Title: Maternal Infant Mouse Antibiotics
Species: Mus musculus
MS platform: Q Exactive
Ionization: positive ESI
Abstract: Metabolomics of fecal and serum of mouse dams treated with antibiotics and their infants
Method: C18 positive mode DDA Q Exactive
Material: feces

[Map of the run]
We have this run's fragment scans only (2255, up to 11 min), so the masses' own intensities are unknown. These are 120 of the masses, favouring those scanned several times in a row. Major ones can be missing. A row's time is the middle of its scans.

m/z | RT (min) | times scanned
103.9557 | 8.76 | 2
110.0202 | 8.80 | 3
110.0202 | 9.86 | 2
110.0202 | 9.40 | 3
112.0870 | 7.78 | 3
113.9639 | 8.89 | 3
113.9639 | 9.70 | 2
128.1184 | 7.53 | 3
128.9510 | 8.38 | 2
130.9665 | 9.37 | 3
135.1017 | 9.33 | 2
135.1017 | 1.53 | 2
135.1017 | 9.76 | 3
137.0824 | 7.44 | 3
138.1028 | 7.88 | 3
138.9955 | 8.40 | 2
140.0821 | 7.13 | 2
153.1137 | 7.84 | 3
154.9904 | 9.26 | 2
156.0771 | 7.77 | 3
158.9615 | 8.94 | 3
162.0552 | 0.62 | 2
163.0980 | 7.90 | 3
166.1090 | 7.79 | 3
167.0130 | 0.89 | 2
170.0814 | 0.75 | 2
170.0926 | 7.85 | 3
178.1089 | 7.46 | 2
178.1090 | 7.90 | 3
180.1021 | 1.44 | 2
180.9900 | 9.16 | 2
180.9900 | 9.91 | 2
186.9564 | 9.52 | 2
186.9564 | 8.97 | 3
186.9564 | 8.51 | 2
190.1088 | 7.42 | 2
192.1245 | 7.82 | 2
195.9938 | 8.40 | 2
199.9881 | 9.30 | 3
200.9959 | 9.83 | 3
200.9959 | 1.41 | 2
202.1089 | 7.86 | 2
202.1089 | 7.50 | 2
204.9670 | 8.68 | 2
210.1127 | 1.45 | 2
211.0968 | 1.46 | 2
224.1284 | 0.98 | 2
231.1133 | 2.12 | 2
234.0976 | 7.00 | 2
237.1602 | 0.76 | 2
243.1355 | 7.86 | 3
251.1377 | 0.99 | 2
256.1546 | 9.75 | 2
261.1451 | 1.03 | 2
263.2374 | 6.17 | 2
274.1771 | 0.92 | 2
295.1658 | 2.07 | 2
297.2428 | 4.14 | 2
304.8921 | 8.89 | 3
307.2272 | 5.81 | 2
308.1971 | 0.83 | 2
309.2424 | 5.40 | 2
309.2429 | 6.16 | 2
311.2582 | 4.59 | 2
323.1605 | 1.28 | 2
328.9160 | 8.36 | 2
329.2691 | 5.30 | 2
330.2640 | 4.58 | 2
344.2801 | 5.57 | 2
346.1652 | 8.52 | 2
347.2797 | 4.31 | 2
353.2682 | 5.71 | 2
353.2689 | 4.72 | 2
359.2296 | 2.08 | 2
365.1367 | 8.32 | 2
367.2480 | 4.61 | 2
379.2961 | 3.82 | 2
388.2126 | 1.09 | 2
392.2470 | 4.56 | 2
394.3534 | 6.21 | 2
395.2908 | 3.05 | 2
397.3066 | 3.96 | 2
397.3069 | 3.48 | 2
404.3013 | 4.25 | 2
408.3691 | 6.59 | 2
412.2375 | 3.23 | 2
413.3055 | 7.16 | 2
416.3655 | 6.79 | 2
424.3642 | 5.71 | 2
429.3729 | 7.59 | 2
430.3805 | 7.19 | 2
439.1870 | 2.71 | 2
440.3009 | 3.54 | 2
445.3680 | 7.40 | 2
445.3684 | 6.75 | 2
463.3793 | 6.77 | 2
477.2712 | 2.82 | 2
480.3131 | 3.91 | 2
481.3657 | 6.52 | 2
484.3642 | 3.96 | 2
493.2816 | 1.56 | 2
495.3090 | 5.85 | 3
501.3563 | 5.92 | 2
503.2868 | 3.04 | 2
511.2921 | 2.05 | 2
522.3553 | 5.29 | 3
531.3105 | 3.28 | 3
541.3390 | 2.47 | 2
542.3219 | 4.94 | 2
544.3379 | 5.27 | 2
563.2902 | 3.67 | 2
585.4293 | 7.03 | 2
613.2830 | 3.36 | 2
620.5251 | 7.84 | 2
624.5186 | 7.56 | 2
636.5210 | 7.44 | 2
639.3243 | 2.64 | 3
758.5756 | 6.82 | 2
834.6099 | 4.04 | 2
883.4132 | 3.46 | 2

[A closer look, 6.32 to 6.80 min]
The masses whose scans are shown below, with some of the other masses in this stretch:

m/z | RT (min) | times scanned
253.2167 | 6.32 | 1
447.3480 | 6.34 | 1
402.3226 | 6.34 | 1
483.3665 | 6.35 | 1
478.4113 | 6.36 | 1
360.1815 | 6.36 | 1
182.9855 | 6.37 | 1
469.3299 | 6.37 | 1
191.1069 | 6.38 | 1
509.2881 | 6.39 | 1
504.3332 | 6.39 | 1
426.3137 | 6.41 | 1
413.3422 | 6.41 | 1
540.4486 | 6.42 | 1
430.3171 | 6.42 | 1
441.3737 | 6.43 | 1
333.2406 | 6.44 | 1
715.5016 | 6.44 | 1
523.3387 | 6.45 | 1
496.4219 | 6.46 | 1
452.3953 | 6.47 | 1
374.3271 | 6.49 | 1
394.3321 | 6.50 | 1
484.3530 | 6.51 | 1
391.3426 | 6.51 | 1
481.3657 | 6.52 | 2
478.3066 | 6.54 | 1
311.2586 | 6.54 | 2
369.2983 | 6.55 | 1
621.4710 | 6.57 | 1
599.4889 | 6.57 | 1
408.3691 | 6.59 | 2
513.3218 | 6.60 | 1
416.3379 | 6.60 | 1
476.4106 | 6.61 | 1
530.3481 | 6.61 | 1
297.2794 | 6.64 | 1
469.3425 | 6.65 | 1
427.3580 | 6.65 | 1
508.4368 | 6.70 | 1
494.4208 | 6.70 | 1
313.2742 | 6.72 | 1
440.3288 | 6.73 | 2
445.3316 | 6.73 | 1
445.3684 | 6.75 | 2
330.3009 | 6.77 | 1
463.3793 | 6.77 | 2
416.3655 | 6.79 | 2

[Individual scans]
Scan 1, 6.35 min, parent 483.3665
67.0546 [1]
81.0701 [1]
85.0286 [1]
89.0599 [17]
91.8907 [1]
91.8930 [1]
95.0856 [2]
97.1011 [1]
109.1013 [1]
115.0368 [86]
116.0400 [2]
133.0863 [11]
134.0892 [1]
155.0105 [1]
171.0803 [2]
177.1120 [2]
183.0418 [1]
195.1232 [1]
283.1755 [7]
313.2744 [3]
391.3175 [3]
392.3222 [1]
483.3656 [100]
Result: C26H52NaO6+; most likely C26H52O6 as [M+Na]+. No structure assigned.
Peak formulas, by exact mass:
115.0368 C3H8NaO3+
483.3656 C26H52NaO6+ (precursor)

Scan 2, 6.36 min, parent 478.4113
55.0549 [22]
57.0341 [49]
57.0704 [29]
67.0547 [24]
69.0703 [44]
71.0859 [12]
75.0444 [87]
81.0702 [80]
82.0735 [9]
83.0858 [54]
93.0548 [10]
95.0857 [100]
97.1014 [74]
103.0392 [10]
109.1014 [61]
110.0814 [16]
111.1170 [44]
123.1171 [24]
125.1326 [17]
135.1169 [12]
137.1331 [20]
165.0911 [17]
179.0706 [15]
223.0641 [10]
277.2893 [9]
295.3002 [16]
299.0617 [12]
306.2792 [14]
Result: Appears at about the same time as scan 1, and together they fit one molecule, C26H52O6, as [M+Na]+ there and [M+NH4]+ here. The ion is then C26H56NO6+.
Peak formulas, by exact mass:
55.0549 C4H7+
57.0341 C3H5O+
57.0704 C4H9+
67.0547 C5H7+
69.0703 C5H9+
71.0859 C5H11+
75.0444 C3H7O2+
81.0702 C6H9+
83.0858 C6H11+
93.0548 C3H9O3+
95.0857 C7H11+
97.1014 C7H13+
103.0392 C4H7O3+
109.1014 C8H13+
111.1170 C8H15+
123.1171 C9H15+
125.1326 C9H17+
135.1169 C10H15+
137.1331 C10H17+
165.0911 C10H13O2+

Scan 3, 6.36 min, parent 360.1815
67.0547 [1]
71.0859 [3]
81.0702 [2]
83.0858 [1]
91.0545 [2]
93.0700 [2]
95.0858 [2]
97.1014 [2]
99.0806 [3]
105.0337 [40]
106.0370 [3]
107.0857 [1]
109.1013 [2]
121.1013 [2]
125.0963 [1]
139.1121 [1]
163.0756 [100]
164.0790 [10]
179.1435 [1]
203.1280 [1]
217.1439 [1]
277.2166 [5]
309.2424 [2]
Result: Tentatively Di(propylene glycol) dibenzoate, CC(COCC(C)OC(=O)c1ccccc1)OC(=O)c1ccccc1 (C20H22O5, [M+NH4]+).
Peak formulas, by exact mass:
105.0337 C7H5O+
163.0756 C10H11O2+
Chance of each structure for C20H22O5 [M+NH4]+:
Di(propylene glycol) dibenzoate, CC(COCC(C)OC(=O)c1ccccc1)OC(=O)c1ccccc1: 0.62
2-(2-benzoyloxypropoxy)propyl benzoate, CC(COC(=O)c1ccccc1)OCC(C)OC(=O)c1ccccc1: 0.14
2-(1-benzoyloxypropan-2-yloxy)propyl benzoate, CC(COC(=O)c1ccccc1)OC(C)COC(=O)c1ccccc1: 0.06
3-(3-benzoyloxypropoxy)propyl benzoate, O=C(OCCCOCCCOC(=O)c1ccccc1)c1ccccc1: 0.04
not listed: 0.14

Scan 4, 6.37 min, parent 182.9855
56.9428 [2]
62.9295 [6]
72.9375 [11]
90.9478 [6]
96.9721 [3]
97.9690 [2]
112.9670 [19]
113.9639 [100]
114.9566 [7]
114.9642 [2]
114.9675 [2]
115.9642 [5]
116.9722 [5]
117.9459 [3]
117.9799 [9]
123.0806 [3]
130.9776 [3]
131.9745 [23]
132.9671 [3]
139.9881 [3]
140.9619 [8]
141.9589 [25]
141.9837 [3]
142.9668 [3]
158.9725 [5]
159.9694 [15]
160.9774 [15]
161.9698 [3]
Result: Likely inorganic or metal-containing ion.

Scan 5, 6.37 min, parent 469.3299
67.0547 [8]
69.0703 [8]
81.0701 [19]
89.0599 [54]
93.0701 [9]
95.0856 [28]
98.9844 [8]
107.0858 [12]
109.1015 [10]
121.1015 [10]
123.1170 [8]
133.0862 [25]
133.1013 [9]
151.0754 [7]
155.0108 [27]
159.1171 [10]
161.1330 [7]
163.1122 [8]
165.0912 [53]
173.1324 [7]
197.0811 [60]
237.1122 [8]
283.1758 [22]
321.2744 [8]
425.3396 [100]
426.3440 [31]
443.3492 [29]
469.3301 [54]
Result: C28H46NaO4+; most likely C28H46O4 as [M+Na]+. No structure assigned.
Peak formulas, by exact mass:
67.0547 C5H7+
69.0703 C5H9+
81.0701 C6H9+
93.0701 C7H9+
95.0856 C7H11+
107.0858 C8H11+
109.1015 C8H13+
123.1170 C9H15+
133.1013 C10H13+
151.0754 C9H11O2+
159.1171 C12H15+
161.1330 C12H17+
163.1122 C11H15O+
165.0912 C10H13O2+
173.1324 C13H17+
197.0811 C10H13O4+
237.1122 C13H17O4+
425.3396 C27H46NaO2+ loss of CO2
469.3301 C28H46NaO4+ (precursor)

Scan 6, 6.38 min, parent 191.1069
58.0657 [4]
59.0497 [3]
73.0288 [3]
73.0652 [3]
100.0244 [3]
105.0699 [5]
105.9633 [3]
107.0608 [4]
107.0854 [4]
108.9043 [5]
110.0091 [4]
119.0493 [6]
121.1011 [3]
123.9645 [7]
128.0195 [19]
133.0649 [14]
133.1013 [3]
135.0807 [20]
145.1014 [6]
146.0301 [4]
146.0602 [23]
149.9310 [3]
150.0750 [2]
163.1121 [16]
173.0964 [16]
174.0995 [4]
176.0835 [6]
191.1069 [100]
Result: C12H15O2+; most likely C12H14O2 as [M+H]+. No structure assigned.
Peak formulas, by exact mass:
59.0497 C3H7O+
73.0288 C3H5O2+
73.0652 C4H9O+
105.0699 C8H9+ loss of C4H6O2
107.0854 C8H11+ loss of C4H4O2
119.0493 C8H7O+ loss of C4H8O
133.0649 C9H9O+ loss of C3H6O
133.1013 C10H13+ loss of C2H2O2
135.0807 C9H11O+ loss of C3H4O
145.1014 C11H13+ loss of CH2O2
163.1121 C11H15O+ loss of CO
173.0964 C12H13O+ loss of H2O
176.0835 C11H12O2+•
191.1069 C12H15O2+ (precursor)

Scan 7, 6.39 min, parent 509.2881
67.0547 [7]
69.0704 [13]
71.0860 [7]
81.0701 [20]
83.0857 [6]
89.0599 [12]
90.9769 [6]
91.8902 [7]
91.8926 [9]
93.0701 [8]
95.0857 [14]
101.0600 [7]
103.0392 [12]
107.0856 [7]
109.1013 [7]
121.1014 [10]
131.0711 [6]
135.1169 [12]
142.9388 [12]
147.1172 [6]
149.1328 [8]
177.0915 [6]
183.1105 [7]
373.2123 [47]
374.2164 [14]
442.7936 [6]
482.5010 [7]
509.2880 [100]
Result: Ion formula C29H42NaO6+; adduct and structure open. Likely class: Prenol lipids. This ion alone may not settle the call.
Peak formulas, by exact mass:
67.0547 C5H7+
69.0704 C5H9+
71.0860 C5H11+
81.0701 C6H9+
83.0857 C6H11+
93.0701 C7H9+
95.0857 C7H11+
101.0600 C5H9O2+
103.0392 C4H7O3+
107.0856 C8H11+
109.1013 C8H13+
131.0711 C6H11O3+
135.1169 C10H15+
147.1172 C11H15+
149.1328 C11H17+
177.0915 C11H13O2+
509.2880 C29H42NaO6+ (precursor)

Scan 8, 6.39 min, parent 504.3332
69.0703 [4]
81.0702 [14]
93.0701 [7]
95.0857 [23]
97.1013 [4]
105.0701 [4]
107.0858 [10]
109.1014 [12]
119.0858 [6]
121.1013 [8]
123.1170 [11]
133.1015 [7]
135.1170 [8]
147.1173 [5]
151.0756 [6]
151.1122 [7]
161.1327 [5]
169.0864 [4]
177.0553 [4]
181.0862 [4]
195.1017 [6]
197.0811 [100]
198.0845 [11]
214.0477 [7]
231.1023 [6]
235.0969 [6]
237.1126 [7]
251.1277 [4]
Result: C29H46NO6+; most likely C29H42O6 as [M+NH4]+. No structure assigned.
Peak formulas, by exact mass:
69.0703 C5H9+
81.0702 C6H9+
93.0701 C7H9+
95.0857 C7H11+
97.1013 C7H13+
107.0858 C8H11+
109.1014 C8H13+
119.0858 C9H11+
123.1170 C9H15+
133.1015 C10H13+
135.1170 C10H15+
147.1173 C11H15+
151.0756 C9H11O2+
151.1122 C10H15O+
161.1327 C12H17+
169.0864 C9H13O3+
195.1017 C11H15O3+
197.0811 C10H13O4+
231.1023 C14H15O3+
235.0969 C13H15O4+
237.1126 C13H17O4+

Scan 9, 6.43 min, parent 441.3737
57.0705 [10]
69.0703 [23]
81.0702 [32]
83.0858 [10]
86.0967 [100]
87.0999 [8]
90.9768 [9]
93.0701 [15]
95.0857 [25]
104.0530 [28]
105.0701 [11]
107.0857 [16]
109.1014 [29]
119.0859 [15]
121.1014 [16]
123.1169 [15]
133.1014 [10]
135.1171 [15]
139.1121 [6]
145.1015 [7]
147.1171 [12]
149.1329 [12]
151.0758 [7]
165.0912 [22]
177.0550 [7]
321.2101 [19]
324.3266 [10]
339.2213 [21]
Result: Fragments with one fitting formula: 165.0912 C10H13O2+, 151.0758 C9H11O2+, 149.1329 C11H17+, 147.1171 C11H15+, 145.1015 C11H13+, 139.1121 C9H15O+, 135.1171 C10H15+, 133.1014 C10H13+, 123.1169 C9H15+, 119.0859 C9H11+, 109.1014 C8H13+, 107.0857 C8H11+, 105.0701 C8H9+, 95.0857 C7H11+, 93.0701 C7H9+, 86.0967 C5H12N+, 83.0858 C6H11+, 81.0702 C6H9+, 69.0703 C5H9+.

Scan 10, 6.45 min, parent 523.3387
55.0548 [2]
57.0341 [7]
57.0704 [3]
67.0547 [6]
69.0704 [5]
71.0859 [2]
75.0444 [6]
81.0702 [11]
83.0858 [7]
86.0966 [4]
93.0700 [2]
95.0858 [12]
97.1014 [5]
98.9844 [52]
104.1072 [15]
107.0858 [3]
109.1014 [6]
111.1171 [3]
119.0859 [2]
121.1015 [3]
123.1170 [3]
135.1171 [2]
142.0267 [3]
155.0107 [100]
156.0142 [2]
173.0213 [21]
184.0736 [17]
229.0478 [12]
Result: Best ion formula, uncertain: C26H52O8P+.
Peak formulas, by exact mass:
57.0341 C3H5O+
67.0547 C5H7+
69.0704 C5H9+
75.0444 C3H7O2+
81.0702 C6H9+
83.0858 C6H11+
95.0858 C7H11+
97.1014 C7H13+
98.9844 H4O4P+
109.1014 C8H13+
155.0107 C3H8O5P+
173.0213 C3H10O6P+
229.0478 C6H14O7P+

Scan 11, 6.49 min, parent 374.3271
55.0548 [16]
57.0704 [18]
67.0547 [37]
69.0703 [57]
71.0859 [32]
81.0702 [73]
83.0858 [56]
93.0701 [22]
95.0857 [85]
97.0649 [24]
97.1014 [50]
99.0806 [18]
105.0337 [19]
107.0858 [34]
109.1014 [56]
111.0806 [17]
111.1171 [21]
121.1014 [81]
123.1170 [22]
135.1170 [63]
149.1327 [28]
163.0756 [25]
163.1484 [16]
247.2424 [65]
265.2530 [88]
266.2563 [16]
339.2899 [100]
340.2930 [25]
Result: Tentative: MG 18:1 (C21H40O4, [M+NH4]+). The chain is known only by its carbons and double bonds.
Peak formulas, by exact mass:
71.0859 C5H11+
81.0702 C6H9+
83.0858 C6H11+
93.0701 C7H9+
95.0857 C7H11+
97.0649 C6H9O+
97.1014 C7H13+
99.0806 C6H11O+
107.0858 C8H11+
109.1014 C8H13+
111.0806 C7H11O+
111.1171 C8H15+
123.1170 C9H15+
135.1170 C10H15+
149.1327 C11H17+
163.1484 C12H19+
247.2424 C18H31+
265.2530 C18H33O+
339.2899 C21H39O3+ loss of H2O + NH3

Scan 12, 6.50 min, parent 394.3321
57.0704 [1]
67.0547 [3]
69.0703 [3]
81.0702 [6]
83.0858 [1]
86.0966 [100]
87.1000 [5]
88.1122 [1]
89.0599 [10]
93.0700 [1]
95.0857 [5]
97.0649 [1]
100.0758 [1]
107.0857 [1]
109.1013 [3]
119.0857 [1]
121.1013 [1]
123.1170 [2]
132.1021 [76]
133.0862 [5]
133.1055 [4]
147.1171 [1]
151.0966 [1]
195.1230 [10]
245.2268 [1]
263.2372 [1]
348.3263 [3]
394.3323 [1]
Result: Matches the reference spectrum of FA 18:2 amide of leucine: C24H43NO3, ion [M+H]+.
Peak formulas, by exact mass:
57.0704 C4H9+
67.0547 C5H7+
69.0703 C5H9+
81.0702 C6H9+
83.0858 C6H11+
86.0966 C5H12N+
88.1122 C5H14N+
93.0700 C7H9+
95.0857 C7H11+
97.0649 C6H9O+
107.0857 C8H11+
109.1013 C8H13+
119.0857 C9H11+
123.1170 C9H15+
132.1021 C6H14NO2+
147.1171 C11H15+
245.2268 C18H29+
263.2372 C18H31O+
348.3263 C23H42NO+ loss of CH2O2
394.3323 C24H44NO3+ (precursor)

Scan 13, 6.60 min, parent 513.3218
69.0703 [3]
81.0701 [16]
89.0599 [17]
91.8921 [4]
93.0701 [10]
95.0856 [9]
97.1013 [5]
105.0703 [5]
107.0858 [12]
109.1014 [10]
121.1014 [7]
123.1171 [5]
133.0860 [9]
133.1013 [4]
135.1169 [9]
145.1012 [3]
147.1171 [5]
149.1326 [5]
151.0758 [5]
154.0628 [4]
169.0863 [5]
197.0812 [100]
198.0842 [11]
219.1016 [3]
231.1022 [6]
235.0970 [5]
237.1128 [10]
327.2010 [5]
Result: Best ion formula, uncertain: C31H45O6+.
Peak formulas, by exact mass:
81.0701 C6H9+
93.0701 C7H9+
95.0856 C7H11+
97.1013 C7H13+
105.0703 C8H9+
107.0858 C8H11+
109.1014 C8H13+
123.1171 C9H15+
133.1013 C10H13+
135.1169 C10H15+
147.1171 C11H15+
149.1326 C11H17+
151.0758 C9H11O2+
169.0863 C9H13O3+
197.0812 C10H13O4+
231.1022 C14H15O3+
235.0970 C13H15O4+
237.1128 C13H17O4+

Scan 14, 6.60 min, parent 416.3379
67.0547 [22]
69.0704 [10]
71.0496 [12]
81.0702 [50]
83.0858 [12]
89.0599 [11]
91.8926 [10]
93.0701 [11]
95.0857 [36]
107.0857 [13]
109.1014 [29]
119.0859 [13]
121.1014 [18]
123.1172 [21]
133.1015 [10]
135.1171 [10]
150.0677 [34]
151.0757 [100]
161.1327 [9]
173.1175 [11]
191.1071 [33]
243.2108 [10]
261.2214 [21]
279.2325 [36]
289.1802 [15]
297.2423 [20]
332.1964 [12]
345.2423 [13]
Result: Formula candidates: C23H46NO5+ 0.65. If C23H46NO5+: peaks explained: 297.2423 C18H33O3+, 191.1071 C12H15O2+, 173.1175 C9H17O3+, 161.1327 C12H17+, 151.0757 C9H11O2+, 135.1171 C10H15+, 133.1015 C10H13+, 123.1172 C9H15+, 119.0859 C9H11+, 109.1014 C8H13+, 107.0857 C8H11+, 95.0857 C7H11+, 93.0701 C7H9+, 83.0858 C6H11+, 81.0702 C6H9+, 71.0496 C4H7O+, 69.0704 C5H9+, 67.0547 C5H7+.

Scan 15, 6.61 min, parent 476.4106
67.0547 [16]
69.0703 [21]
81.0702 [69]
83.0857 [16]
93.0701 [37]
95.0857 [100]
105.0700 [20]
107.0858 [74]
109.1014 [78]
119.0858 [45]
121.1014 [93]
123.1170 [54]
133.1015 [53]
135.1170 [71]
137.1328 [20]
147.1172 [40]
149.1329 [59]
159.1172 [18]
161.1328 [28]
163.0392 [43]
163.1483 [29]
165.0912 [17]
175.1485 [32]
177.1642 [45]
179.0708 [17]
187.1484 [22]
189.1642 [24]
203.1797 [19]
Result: C30H54NO3+; most likely C30H50O3 as [M+NH4]+. No structure assigned.
Peak formulas, by exact mass:
67.0547 C5H7+
69.0703 C5H9+
81.0702 C6H9+
83.0857 C6H11+
93.0701 C7H9+
95.0857 C7H11+
105.0700 C8H9+
107.0858 C8H11+
109.1014 C8H13+
119.0858 C9H11+
123.1170 C9H15+
133.1015 C10H13+
135.1170 C10H15+
137.1328 C10H17+
147.1172 C11H15+
149.1329 C11H17+
159.1172 C12H15+
161.1328 C12H17+
163.0392 C9H7O3+
163.1483 C12H19+
165.0912 C10H13O2+
175.1485 C13H19+
177.1642 C13H21+
179.0708 C10H11O3+
187.1484 C14H19+
189.1642 C14H21+
203.1797 C15H23+

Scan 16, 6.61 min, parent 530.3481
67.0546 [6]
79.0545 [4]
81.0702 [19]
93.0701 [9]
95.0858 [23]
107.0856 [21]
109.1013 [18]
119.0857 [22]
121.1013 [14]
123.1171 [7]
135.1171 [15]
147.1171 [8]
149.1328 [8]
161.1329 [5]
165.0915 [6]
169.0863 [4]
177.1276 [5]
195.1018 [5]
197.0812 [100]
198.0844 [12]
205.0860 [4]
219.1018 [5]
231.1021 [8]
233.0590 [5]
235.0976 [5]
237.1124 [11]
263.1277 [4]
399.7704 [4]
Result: Best ion formula, uncertain: C31H48NO6+.
Peak formulas, by exact mass:
67.0546 C5H7+
79.0545 C6H7+
81.0702 C6H9+
93.0701 C7H9+
95.0858 C7H11+
107.0856 C8H11+
109.1013 C8H13+
119.0857 C9H11+
123.1171 C9H15+
135.1171 C10H15+
147.1171 C11H15+
149.1328 C11H17+
161.1329 C12H17+
165.0915 C10H13O2+
169.0863 C9H13O3+
177.1276 C12H17O+
195.1018 C11H15O3+
197.0812 C10H13O4+
205.0860 C12H13O3+
219.1018 C13H15O3+
231.1021 C14H15O3+
235.0976 C13H15O4+
237.1124 C13H17O4+
263.1277 C15H19O4+

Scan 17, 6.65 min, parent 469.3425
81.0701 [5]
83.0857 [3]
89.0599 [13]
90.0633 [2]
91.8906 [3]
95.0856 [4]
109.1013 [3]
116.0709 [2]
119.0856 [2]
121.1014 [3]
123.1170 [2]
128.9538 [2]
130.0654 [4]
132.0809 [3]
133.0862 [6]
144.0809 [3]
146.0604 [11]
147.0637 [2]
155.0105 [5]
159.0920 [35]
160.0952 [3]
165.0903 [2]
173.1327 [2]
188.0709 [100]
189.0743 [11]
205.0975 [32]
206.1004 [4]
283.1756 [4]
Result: C29H45N2O3+; most likely C29H44N2O3 as [M+H]+. No structure assigned.
Peak formulas, by exact mass:
81.0701 C6H9+
95.0856 C7H11+
130.0654 C9H8N+
146.0604 C9H8NO+
159.0920 C10H11N2+
188.0709 C11H10NO2+
205.0975 C11H13N2O2+

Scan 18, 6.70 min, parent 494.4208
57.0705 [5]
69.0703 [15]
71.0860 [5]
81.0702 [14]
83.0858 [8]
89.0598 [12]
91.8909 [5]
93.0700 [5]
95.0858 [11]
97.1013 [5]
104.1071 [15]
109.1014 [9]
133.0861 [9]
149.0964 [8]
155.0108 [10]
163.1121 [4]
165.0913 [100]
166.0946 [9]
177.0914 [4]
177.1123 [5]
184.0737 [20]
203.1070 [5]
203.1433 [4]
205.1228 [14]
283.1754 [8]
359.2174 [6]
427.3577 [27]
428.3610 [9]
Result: C30H56NO4+; most likely C30H52O4 as [M+NH4]+. No structure assigned.
Peak formulas, by exact mass:
57.0705 C4H9+
69.0703 C5H9+
71.0860 C5H11+
81.0702 C6H9+
83.0858 C6H11+
93.0700 C7H9+
95.0858 C7H11+
97.1013 C7H13+
109.1014 C8H13+
149.0964 C10H13O+
163.1121 C11H15O+
165.0913 C10H13O2+
177.0914 C11H13O2+
203.1070 C13H15O2+
203.1433 C14H19O+
205.1228 C13H17O2+
427.3577 C29H47O2+

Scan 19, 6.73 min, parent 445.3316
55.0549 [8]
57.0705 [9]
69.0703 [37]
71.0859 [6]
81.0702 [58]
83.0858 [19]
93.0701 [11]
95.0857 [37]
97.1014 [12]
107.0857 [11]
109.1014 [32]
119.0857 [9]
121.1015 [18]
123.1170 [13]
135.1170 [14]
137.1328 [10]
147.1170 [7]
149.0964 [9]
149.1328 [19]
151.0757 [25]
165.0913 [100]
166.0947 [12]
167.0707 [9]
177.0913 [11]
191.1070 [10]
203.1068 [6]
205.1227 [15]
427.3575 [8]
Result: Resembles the [M+H]+ spectrum of Ergosterol peroxide (CC(C)C(C)C=CC(C)C1CCC2C1(C)CCC1C23C=CC2(CC(O)CCC12C)OO3, m/z 429.3363); the precursor differs by +O. So [M+H]+ of C28H44O4. The scaffold is a hypothesis.
Peak formulas, by exact mass:
55.0549 C4H7+
57.0705 C4H9+
69.0703 C5H9+
81.0702 C6H9+
83.0858 C6H11+
93.0701 C7H9+
95.0857 C7H11+
97.1014 C7H13+
107.0857 C8H11+
109.1014 C8H13+
119.0857 C9H11+
123.1170 C9H15+
135.1170 C10H15+
137.1328 C10H17+
147.1170 C11H15+
149.0964 C10H13O+
149.1328 C11H17+
151.0757 C9H11O2+
165.0913 C10H13O2+
177.0913 C11H13O2+
191.1070 C12H15O2+
203.1068 C13H15O2+
205.1227 C13H17O2+

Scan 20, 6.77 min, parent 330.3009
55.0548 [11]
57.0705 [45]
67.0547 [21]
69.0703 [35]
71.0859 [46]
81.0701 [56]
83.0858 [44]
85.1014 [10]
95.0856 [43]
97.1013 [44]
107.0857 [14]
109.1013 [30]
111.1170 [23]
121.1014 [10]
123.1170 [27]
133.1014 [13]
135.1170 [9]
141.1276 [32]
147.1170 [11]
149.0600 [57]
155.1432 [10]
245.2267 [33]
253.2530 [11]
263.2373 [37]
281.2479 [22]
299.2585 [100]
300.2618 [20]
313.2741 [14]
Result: Ion formula C19H40NO3+; adduct and structure open.
Peak formulas, by exact mass:
55.0548 C4H7+
57.0705 C4H9+
67.0547 C5H7+
69.0703 C5H9+
71.0859 C5H11+
81.0701 C6H9+
83.0858 C6H11+
85.1014 C6H13+
95.0856 C7H11+
97.1013 C7H13+
107.0857 C8H11+
109.1013 C8H13+
111.1170 C8H15+
123.1170 C9H15+
133.1014 C10H13+
135.1170 C10H15+
141.1276 C9H17O+
147.1170 C11H15+
155.1432 C10H19O+
245.2267 C18H29+
253.2530 C17H33O+ loss of C2H7NO2
263.2373 C18H31O+
281.2479 C18H33O2+
299.2585 C18H35O3+ loss of CH5N
313.2741 C19H37O3+ loss of NH3

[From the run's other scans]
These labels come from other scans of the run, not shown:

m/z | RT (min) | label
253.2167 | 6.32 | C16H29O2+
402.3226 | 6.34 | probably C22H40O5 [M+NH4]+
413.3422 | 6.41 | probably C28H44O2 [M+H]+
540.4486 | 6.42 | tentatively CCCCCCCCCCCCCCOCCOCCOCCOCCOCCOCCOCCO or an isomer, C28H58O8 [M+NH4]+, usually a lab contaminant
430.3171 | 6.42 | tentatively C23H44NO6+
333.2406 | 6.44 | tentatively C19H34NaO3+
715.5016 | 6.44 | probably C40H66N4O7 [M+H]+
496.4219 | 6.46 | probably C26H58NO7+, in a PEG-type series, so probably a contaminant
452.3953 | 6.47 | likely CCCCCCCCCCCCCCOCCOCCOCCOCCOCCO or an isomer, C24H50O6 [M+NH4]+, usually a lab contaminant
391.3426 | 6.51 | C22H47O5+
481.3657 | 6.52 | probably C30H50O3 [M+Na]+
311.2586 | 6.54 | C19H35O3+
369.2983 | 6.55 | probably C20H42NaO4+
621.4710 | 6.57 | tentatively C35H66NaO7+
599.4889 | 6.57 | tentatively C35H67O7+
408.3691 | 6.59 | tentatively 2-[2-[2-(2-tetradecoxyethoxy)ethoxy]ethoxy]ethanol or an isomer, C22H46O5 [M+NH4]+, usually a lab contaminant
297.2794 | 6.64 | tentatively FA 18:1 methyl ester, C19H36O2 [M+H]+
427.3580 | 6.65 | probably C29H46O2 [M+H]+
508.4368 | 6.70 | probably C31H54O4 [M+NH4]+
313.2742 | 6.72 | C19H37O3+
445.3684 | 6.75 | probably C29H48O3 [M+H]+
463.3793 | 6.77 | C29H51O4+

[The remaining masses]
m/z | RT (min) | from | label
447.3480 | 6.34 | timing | probably [M+H]+ of the molecule that gives 469.3299 (C28H46O4)
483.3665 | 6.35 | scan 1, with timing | probably [M+Na]+ of the molecule that gives 478.4113 (C26H52O6)
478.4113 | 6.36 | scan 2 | probably C26H52O6 [M+NH4]+
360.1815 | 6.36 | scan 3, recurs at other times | tentatively Di(propylene glycol) dibenzoate, C20H22O5 [M+NH4]+, usually a lab contaminant (perhaps background, or a peak's tail)
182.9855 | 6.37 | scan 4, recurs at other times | probably an inorganic or metal-containing ion (perhaps background, or a peak's tail)
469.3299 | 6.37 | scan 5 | probably C28H46O4 [M+Na]+
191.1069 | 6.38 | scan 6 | probably C12H14O2 [M+H]+
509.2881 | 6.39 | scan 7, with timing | probably [M+Na]+ of the molecule that gives 504.3332 (C29H42O6)
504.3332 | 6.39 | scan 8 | probably C29H42O6 [M+NH4]+
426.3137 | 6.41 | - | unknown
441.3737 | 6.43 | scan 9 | unknown
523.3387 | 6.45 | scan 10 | tentatively C26H52O8P+
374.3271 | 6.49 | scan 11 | tentatively MG 18:1 or an isomer, C21H40O4 [M+NH4]+
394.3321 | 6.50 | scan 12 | putatively FA 18:2 amide of leucine, C24H43NO3 [M+H]+
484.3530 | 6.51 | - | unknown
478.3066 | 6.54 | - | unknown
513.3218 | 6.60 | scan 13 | tentatively C31H45O6+
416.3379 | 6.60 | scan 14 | unknown
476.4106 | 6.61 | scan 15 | probably C30H50O3 [M+NH4]+
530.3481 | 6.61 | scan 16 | tentatively C31H48NO6+
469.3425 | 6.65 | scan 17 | probably C29H44N2O3 [M+H]+
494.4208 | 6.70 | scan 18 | probably C30H52O4 [M+NH4]+
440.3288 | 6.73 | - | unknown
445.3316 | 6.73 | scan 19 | probably C28H44O4 [M+H]+
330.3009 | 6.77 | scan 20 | C19H40NO3+
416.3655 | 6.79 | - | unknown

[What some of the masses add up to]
- At 6.36 min, 2 masses probably come from one molecule, C26H52O6: 478.4113 [M+NH4]+ and 483.3665 [M+Na]+.
- At 6.37 min, 2 masses probably come from one molecule, C28H46O4: 469.3299 [M+Na]+ and 447.3480 [M+H]+.
- At 6.39 min, 2 masses probably come from one molecule, C29H42O6: 504.3332 [M+NH4]+ and 509.2881 [M+Na]+.